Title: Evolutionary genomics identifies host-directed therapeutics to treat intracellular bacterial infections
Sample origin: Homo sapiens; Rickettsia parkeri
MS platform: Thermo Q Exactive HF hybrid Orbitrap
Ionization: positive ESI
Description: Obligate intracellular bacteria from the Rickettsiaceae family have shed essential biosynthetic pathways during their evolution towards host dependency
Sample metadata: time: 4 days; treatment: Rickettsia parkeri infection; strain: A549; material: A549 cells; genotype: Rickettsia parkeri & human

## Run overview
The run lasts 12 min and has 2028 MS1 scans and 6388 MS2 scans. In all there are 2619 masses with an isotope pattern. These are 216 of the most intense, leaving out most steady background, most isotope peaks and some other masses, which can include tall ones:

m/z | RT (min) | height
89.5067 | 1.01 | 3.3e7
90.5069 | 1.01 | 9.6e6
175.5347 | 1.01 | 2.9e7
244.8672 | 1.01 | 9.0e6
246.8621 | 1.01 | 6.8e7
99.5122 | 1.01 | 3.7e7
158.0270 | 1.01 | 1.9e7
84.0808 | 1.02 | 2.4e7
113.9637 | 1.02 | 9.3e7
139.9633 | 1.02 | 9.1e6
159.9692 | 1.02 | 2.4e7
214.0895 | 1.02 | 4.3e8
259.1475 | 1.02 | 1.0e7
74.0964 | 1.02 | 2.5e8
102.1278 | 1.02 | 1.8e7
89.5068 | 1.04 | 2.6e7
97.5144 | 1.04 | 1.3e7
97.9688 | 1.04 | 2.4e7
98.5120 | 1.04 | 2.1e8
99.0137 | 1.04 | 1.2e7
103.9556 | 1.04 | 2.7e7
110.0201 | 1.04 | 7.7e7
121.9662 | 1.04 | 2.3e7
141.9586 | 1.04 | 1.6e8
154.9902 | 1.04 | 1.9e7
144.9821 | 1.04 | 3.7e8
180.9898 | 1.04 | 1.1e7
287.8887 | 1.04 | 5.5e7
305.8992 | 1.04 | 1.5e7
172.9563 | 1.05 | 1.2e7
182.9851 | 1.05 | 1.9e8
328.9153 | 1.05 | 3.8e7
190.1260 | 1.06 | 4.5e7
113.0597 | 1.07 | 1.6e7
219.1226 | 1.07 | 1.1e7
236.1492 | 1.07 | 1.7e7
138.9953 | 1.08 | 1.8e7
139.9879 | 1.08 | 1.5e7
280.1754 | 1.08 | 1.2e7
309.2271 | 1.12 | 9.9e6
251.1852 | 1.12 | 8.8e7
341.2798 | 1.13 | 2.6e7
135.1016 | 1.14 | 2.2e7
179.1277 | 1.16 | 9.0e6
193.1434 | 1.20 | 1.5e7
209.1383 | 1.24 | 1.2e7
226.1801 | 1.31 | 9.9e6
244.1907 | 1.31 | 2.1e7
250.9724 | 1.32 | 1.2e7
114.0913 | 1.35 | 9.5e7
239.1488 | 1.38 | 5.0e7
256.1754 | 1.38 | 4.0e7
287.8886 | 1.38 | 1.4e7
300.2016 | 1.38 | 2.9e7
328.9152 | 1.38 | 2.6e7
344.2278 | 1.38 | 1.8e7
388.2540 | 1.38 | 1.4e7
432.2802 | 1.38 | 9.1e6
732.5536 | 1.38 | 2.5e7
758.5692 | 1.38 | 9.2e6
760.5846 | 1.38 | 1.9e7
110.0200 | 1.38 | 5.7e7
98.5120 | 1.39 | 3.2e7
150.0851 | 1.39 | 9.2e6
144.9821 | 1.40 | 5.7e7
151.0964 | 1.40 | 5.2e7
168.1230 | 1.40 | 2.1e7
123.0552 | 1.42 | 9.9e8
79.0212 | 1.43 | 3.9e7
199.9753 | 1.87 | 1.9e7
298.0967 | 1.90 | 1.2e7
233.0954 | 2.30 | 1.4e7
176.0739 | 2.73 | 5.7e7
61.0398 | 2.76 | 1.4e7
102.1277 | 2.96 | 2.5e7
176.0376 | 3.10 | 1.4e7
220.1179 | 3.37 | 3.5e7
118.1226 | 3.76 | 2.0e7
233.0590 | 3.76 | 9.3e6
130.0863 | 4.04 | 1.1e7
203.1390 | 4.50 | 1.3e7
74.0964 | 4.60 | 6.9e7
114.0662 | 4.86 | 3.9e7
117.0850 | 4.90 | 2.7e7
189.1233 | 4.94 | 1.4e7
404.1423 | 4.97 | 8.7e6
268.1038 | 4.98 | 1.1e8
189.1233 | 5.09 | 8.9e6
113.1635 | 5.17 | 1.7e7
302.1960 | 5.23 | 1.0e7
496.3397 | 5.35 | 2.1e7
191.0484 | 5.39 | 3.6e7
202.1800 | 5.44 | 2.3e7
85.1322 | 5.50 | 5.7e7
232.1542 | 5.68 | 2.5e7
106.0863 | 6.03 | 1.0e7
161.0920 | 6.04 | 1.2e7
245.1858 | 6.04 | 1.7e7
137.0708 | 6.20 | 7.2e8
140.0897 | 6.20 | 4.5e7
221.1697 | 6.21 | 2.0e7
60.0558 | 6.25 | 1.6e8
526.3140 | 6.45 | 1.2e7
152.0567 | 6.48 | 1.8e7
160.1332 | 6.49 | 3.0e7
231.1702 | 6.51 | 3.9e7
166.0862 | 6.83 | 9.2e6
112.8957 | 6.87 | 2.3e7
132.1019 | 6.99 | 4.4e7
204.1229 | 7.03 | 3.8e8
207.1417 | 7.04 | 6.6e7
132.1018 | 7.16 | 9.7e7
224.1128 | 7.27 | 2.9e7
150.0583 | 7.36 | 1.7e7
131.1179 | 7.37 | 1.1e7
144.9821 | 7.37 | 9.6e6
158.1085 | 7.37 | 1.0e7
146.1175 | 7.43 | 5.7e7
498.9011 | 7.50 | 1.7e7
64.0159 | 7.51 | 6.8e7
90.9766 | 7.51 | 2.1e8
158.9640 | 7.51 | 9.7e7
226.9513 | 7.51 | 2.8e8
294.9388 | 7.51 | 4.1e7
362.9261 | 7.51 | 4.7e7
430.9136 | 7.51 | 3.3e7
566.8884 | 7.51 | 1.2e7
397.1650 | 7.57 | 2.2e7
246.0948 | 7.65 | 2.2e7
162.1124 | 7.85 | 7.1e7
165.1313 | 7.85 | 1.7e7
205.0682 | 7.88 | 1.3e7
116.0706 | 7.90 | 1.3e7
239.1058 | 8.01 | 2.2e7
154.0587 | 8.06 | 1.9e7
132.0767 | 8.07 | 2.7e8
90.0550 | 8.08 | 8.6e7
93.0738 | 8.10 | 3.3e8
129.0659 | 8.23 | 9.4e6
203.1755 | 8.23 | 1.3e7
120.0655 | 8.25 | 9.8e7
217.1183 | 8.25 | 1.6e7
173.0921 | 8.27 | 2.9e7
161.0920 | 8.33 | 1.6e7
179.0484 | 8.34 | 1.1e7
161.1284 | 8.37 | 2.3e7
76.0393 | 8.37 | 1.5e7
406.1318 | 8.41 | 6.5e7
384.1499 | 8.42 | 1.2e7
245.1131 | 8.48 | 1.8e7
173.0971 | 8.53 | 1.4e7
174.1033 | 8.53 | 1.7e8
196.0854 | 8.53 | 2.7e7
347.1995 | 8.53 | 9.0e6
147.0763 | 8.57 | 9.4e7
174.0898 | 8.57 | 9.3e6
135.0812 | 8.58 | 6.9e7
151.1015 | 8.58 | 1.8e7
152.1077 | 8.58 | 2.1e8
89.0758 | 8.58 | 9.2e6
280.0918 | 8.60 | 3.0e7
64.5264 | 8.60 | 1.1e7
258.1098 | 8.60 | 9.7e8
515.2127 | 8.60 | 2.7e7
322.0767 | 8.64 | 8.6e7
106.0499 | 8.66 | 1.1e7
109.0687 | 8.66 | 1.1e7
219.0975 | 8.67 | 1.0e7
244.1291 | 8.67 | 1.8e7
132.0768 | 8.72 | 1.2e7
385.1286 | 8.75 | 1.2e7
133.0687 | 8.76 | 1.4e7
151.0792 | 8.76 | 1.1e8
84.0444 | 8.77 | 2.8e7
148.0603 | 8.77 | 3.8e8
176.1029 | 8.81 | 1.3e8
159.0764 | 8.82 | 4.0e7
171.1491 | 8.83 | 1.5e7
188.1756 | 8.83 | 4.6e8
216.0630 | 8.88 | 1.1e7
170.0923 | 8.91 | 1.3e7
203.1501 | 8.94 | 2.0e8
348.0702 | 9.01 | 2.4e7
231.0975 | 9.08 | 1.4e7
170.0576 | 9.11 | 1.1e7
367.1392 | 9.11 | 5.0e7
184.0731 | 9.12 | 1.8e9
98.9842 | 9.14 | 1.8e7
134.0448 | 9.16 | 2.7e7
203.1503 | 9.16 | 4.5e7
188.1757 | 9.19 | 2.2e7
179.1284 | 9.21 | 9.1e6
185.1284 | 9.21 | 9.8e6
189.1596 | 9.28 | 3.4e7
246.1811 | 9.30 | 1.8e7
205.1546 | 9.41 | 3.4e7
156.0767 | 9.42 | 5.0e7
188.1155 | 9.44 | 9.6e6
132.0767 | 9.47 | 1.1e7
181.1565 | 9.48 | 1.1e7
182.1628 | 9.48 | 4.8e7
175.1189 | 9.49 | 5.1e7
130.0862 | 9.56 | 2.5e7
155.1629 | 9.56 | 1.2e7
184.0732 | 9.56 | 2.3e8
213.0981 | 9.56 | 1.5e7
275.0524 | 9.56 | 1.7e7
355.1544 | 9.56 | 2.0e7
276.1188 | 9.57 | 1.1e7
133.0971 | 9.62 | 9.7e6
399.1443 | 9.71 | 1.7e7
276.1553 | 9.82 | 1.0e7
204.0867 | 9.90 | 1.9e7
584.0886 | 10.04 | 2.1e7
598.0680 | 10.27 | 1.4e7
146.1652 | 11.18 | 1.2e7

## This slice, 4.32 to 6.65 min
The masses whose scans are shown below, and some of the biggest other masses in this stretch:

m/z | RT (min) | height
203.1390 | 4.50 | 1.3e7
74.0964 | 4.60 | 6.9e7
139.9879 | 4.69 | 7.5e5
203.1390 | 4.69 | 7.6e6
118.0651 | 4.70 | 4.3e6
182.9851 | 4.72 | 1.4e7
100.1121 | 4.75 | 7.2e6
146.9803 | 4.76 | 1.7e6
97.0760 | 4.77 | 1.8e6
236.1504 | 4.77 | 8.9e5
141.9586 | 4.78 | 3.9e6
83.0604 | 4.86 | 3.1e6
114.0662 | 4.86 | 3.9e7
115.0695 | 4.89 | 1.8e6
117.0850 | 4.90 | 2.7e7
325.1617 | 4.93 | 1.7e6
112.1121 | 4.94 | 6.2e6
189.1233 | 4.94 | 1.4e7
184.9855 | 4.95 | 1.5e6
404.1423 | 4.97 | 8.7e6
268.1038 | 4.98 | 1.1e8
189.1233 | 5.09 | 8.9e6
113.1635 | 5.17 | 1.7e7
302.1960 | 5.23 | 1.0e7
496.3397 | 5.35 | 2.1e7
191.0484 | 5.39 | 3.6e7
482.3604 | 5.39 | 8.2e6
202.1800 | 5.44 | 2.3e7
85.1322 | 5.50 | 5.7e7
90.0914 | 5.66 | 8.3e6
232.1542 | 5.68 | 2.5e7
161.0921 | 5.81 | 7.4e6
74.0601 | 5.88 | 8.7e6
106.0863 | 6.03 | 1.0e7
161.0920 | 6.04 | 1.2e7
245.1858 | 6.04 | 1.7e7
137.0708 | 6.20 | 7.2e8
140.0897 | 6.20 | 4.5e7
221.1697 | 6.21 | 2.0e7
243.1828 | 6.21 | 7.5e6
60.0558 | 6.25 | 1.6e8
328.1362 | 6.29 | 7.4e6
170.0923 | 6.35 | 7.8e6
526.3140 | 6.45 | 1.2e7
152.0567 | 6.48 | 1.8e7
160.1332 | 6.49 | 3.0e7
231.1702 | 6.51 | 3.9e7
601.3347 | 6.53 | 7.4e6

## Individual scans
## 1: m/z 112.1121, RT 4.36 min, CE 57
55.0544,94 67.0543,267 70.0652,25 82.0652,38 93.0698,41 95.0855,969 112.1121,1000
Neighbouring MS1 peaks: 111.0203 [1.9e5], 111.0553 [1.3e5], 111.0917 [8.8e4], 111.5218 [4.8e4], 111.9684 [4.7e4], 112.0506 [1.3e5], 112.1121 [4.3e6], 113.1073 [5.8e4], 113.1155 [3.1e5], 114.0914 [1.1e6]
The ion is C7H14N+. (p = 1.00).
Peak assignments:
112.1121 C7H14N+ (precursor)
95.0855 C7H11+ (NH3 lost)
67.0543 C5H7+ (C2H7N lost)
55.0544 C4H7+ (C3H7N lost)

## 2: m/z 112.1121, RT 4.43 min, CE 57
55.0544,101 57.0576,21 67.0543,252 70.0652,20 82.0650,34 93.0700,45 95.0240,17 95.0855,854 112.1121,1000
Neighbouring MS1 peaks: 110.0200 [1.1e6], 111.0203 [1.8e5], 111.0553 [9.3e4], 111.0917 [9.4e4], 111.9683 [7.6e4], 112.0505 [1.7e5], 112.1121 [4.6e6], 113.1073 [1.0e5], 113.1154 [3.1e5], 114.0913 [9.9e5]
The ion is C7H14N+. (p = 1.00).
Peak assignments:
112.1121 C7H14N+ (precursor)
95.0855 C7H11+ (NH3 lost)
82.0650 C5H8N+ (C2H6 lost)
67.0543 C5H7+ (C2H7N lost)
55.0544 C4H7+ (C3H7N lost)

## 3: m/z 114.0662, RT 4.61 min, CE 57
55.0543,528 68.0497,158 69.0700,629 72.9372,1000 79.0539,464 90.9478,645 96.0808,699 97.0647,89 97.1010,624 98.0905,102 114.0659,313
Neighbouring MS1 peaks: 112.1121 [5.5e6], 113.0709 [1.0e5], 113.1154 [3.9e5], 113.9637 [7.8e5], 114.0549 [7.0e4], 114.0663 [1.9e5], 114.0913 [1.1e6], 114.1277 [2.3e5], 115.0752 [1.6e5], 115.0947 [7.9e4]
The ion is C4H8N3O+. The spectrum may be mixed.

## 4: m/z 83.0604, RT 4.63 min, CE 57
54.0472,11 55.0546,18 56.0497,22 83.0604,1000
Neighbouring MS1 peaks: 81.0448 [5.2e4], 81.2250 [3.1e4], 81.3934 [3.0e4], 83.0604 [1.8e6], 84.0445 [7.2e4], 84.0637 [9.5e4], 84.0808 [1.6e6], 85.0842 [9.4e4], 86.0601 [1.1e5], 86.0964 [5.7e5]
C4H7N2+; most likely C4H6N2 as [M+H]+. No structure assigned.

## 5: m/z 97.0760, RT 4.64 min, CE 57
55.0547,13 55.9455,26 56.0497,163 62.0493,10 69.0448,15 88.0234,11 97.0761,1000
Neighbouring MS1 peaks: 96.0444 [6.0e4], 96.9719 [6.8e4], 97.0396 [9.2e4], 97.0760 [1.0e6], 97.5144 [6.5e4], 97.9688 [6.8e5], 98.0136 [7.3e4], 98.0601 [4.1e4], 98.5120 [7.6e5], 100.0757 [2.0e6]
Best ion formula, uncertain: C5H9N2+. (p = 0.88).
Peak assignments:
97.0761 C5H9N2+ (precursor)
69.0448 C3H5N2+ (C2H4 lost)
56.0497 C3H6N+ (C2H3N lost)
55.0547 C4H7+ (CH2N2 lost)

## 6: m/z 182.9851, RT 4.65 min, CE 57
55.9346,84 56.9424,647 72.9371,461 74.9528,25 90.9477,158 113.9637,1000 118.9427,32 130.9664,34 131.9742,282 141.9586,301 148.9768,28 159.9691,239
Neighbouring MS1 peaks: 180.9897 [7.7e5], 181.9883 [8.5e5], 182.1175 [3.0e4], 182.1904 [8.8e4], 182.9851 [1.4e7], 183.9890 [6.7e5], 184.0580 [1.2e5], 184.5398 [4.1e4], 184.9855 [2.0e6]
Likely inorganic or metal-containing ion. (p = 0.80)

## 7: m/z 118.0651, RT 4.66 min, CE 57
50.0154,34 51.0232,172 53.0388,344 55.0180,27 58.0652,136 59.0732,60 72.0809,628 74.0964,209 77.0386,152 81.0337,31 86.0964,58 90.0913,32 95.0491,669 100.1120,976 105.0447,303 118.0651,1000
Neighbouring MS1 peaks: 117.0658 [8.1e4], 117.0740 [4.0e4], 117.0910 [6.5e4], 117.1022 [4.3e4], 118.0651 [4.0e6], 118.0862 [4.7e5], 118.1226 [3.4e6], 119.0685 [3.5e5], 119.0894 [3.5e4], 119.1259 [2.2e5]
The ion is C8H8N+.

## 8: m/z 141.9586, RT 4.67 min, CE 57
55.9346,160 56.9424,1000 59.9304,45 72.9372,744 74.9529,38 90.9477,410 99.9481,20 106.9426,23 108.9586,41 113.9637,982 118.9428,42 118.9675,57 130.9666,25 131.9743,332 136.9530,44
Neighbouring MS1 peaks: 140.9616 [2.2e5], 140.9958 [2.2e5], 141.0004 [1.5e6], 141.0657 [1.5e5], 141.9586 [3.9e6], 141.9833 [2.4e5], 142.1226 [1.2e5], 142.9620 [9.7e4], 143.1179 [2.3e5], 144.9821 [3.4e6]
Likely inorganic or metal-containing ion. (p = 0.80)

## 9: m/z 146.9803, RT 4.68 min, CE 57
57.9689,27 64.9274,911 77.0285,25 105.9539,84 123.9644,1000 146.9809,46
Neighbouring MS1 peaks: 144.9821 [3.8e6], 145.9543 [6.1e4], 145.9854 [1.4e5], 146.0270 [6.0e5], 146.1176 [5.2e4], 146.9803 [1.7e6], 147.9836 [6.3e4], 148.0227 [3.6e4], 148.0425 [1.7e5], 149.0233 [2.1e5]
Likely inorganic or metal-containing ion. (p = 0.80)

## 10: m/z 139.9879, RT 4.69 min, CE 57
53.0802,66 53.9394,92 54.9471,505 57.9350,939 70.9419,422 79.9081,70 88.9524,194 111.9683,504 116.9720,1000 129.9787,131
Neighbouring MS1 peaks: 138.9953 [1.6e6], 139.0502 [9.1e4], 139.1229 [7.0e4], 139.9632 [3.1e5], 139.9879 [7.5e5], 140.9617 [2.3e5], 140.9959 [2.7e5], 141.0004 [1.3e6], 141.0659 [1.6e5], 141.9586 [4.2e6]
Likely inorganic or metal-containing ion. (p = 0.80)

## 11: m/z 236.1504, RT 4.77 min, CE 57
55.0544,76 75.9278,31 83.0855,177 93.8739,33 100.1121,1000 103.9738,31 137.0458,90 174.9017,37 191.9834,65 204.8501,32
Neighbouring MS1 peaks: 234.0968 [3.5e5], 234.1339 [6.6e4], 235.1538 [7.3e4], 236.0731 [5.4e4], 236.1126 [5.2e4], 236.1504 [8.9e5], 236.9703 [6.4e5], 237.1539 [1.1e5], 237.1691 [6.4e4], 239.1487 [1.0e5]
C11H18N5O+; most likely C11H17N5O as [M+H]+. No structure assigned. (p = 0.82).
Peak assignments:
137.0458 C5H5N4O+ (C6H13N lost)
100.1121 C6H14N+
83.0855 C6H11+
55.0544 C4H7+
Possible structures for C11H17N5O [M+H]+ (probability):
NCCCCCCOc1ncnc2nc[nH]c12 (in silico): 0.11
NCCCCCCn1cnc2c(=O)[nH]cnc21 (in silico): 0.08
not listed: 0.81

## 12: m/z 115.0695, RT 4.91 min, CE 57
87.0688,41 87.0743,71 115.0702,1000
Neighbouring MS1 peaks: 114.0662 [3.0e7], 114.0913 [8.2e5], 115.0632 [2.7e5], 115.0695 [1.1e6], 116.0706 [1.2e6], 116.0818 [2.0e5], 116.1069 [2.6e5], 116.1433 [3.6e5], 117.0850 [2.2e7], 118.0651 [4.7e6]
The ion is C4H8N3O+. What was isolated is the M+1 isotope of that ion.

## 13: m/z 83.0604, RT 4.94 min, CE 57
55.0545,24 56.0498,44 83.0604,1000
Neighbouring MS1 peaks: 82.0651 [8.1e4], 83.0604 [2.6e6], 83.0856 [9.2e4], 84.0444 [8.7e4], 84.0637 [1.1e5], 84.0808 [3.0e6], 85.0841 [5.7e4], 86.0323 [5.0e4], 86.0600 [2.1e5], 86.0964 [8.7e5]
C4H7N2+; most likely C4H6N2 as [M+H]+. No structure assigned. (p = 0.93).
Peak assignments:
83.0604 C4H7N2+ (precursor)
56.0498 C3H6N+ (HCN lost)
Possible structures for C4H6N2 [M+H]+ (probability):
Fomepizole, Cc1cn[nH]c1: 0.35
4-methylimidazole, Cc1cnc[nH]1: 0.05
N-methylpyrazole, Cn1cccn1: 0.04
5-methyl-1H-pyrazole, Cc1ccn[nH]1: 0.03
1-Methylimidazole, Cn1ccnc1: 0.03
not listed: 0.50

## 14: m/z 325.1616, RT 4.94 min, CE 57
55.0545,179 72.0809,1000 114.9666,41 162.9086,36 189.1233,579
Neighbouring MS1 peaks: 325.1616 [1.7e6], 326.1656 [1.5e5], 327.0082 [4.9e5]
[M+H]+ of C13H20N6O4; best candidate, uncertain: Valacyclovir, CC(C)C(N)C(=O)OCCOCn1cnc2c(O)nc(N)nc21. (p = 0.57). Class: Carboxylic acids and derivatives.
Peak assignments:
189.1233 C8H17N2O3+
72.0809 C4H10N+
55.0545 C4H7+
Possible structures for C13H20N6O4 [M+H]+ (probability):
Valacyclovir, CC(C)C(N)C(=O)OCCOCn1cnc2c(O)nc(N)nc21: 0.57
CC(C)C(N)C(=O)OCCOCn1c(N)nc2nc[nH]c2c1=O: 0.04
not listed: 0.39

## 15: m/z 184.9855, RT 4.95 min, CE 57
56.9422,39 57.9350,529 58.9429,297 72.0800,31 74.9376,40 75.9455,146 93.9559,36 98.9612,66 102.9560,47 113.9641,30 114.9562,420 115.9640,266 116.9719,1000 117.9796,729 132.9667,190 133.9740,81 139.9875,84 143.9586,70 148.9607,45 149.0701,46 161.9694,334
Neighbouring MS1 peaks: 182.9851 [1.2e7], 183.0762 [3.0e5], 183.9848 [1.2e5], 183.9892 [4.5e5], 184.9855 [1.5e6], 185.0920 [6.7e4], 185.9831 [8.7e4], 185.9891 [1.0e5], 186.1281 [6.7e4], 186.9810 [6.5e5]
Likely inorganic or metal-containing ion. (p = 0.80)

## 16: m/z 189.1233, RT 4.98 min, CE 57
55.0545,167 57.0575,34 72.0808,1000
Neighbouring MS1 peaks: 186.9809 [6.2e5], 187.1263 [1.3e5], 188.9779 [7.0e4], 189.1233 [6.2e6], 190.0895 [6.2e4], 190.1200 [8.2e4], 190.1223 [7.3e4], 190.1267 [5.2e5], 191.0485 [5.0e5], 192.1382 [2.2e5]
[M+H]+ of C8H16N2O3; a weak lead is Val-L-Ala, CC(NC(=O)C(N)C(C)C)C(=O)O or something close to it. (p = 0.59).
Peak assignments:
72.0808 C4H10N+
55.0545 C4H7+

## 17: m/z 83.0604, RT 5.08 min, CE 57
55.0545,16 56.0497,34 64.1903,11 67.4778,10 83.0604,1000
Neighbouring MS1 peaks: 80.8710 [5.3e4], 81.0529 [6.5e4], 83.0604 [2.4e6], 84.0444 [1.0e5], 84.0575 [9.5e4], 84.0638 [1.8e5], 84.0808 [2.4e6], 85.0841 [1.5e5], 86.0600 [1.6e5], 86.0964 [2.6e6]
C4H7N2+; most likely C4H6N2 as [M+H]+. No structure assigned.

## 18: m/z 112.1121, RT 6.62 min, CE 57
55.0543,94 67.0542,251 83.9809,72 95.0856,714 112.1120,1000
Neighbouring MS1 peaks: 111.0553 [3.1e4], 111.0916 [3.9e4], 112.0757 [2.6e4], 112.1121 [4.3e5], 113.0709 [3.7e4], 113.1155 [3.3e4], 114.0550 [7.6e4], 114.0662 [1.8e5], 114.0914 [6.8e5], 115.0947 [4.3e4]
The ion is C7H14N+. (p = 1.00).
Peak assignments:
112.1120 C7H14N+ (precursor)
95.0856 C7H11+ (NH3 lost)
67.0542 C5H7+ (C2H7N lost)
55.0543 C4H7+ (C3H7N lost)

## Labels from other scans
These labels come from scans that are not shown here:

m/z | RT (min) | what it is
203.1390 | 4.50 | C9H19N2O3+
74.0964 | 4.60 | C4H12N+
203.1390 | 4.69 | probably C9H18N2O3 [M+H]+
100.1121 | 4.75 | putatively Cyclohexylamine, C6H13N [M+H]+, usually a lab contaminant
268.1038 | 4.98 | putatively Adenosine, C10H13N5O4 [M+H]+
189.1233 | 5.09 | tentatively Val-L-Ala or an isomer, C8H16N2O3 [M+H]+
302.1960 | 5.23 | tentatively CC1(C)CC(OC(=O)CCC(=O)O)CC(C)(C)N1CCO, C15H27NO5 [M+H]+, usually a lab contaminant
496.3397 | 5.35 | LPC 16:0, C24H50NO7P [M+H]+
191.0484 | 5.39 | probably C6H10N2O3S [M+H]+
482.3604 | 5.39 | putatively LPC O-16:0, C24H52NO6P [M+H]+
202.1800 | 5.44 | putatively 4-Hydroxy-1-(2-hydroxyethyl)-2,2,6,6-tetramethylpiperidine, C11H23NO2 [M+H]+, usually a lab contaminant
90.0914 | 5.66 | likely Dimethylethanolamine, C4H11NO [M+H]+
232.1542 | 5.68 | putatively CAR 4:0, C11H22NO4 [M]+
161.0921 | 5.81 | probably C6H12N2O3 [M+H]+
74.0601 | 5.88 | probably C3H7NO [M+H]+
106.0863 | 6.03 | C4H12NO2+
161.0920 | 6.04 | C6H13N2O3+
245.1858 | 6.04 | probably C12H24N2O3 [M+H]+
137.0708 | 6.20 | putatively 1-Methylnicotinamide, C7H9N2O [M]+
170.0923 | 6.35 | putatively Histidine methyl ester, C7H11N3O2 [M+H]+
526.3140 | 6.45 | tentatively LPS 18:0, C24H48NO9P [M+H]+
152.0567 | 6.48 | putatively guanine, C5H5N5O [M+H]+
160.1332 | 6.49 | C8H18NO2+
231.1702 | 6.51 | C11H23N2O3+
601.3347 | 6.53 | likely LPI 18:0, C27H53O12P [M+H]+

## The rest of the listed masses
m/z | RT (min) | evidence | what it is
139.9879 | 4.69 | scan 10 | probably an inorganic or metal-containing ion
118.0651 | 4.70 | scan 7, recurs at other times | probably C8H8N+ (perhaps background, or a peak's tail)
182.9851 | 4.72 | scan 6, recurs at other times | probably an inorganic or metal-containing ion (perhaps background, or a peak's tail)
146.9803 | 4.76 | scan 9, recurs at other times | probably an inorganic or metal-containing ion (perhaps background, or a peak's tail)
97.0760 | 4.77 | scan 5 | tentatively C5H9N2+
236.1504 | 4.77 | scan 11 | probably C11H17N5O [M+H]+
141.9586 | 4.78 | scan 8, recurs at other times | probably an inorganic or metal-containing ion (perhaps background, or a peak's tail)
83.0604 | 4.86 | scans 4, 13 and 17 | probably C4H6N2 [M+H]+
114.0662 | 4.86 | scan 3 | probably C4H8N3O+ (the spectrum may be mixed)
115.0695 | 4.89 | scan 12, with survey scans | probably an isotope peak of 114.0662
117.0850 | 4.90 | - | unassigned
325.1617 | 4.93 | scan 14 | tentatively Valacyclovir, C13H20N6O4 [M+H]+
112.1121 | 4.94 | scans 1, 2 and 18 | C7H14N+
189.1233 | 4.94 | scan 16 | tentatively Val-L-Ala or an isomer, C8H16N2O3 [M+H]+
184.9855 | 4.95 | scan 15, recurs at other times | probably an inorganic or metal-containing ion (perhaps background, or a peak's tail)
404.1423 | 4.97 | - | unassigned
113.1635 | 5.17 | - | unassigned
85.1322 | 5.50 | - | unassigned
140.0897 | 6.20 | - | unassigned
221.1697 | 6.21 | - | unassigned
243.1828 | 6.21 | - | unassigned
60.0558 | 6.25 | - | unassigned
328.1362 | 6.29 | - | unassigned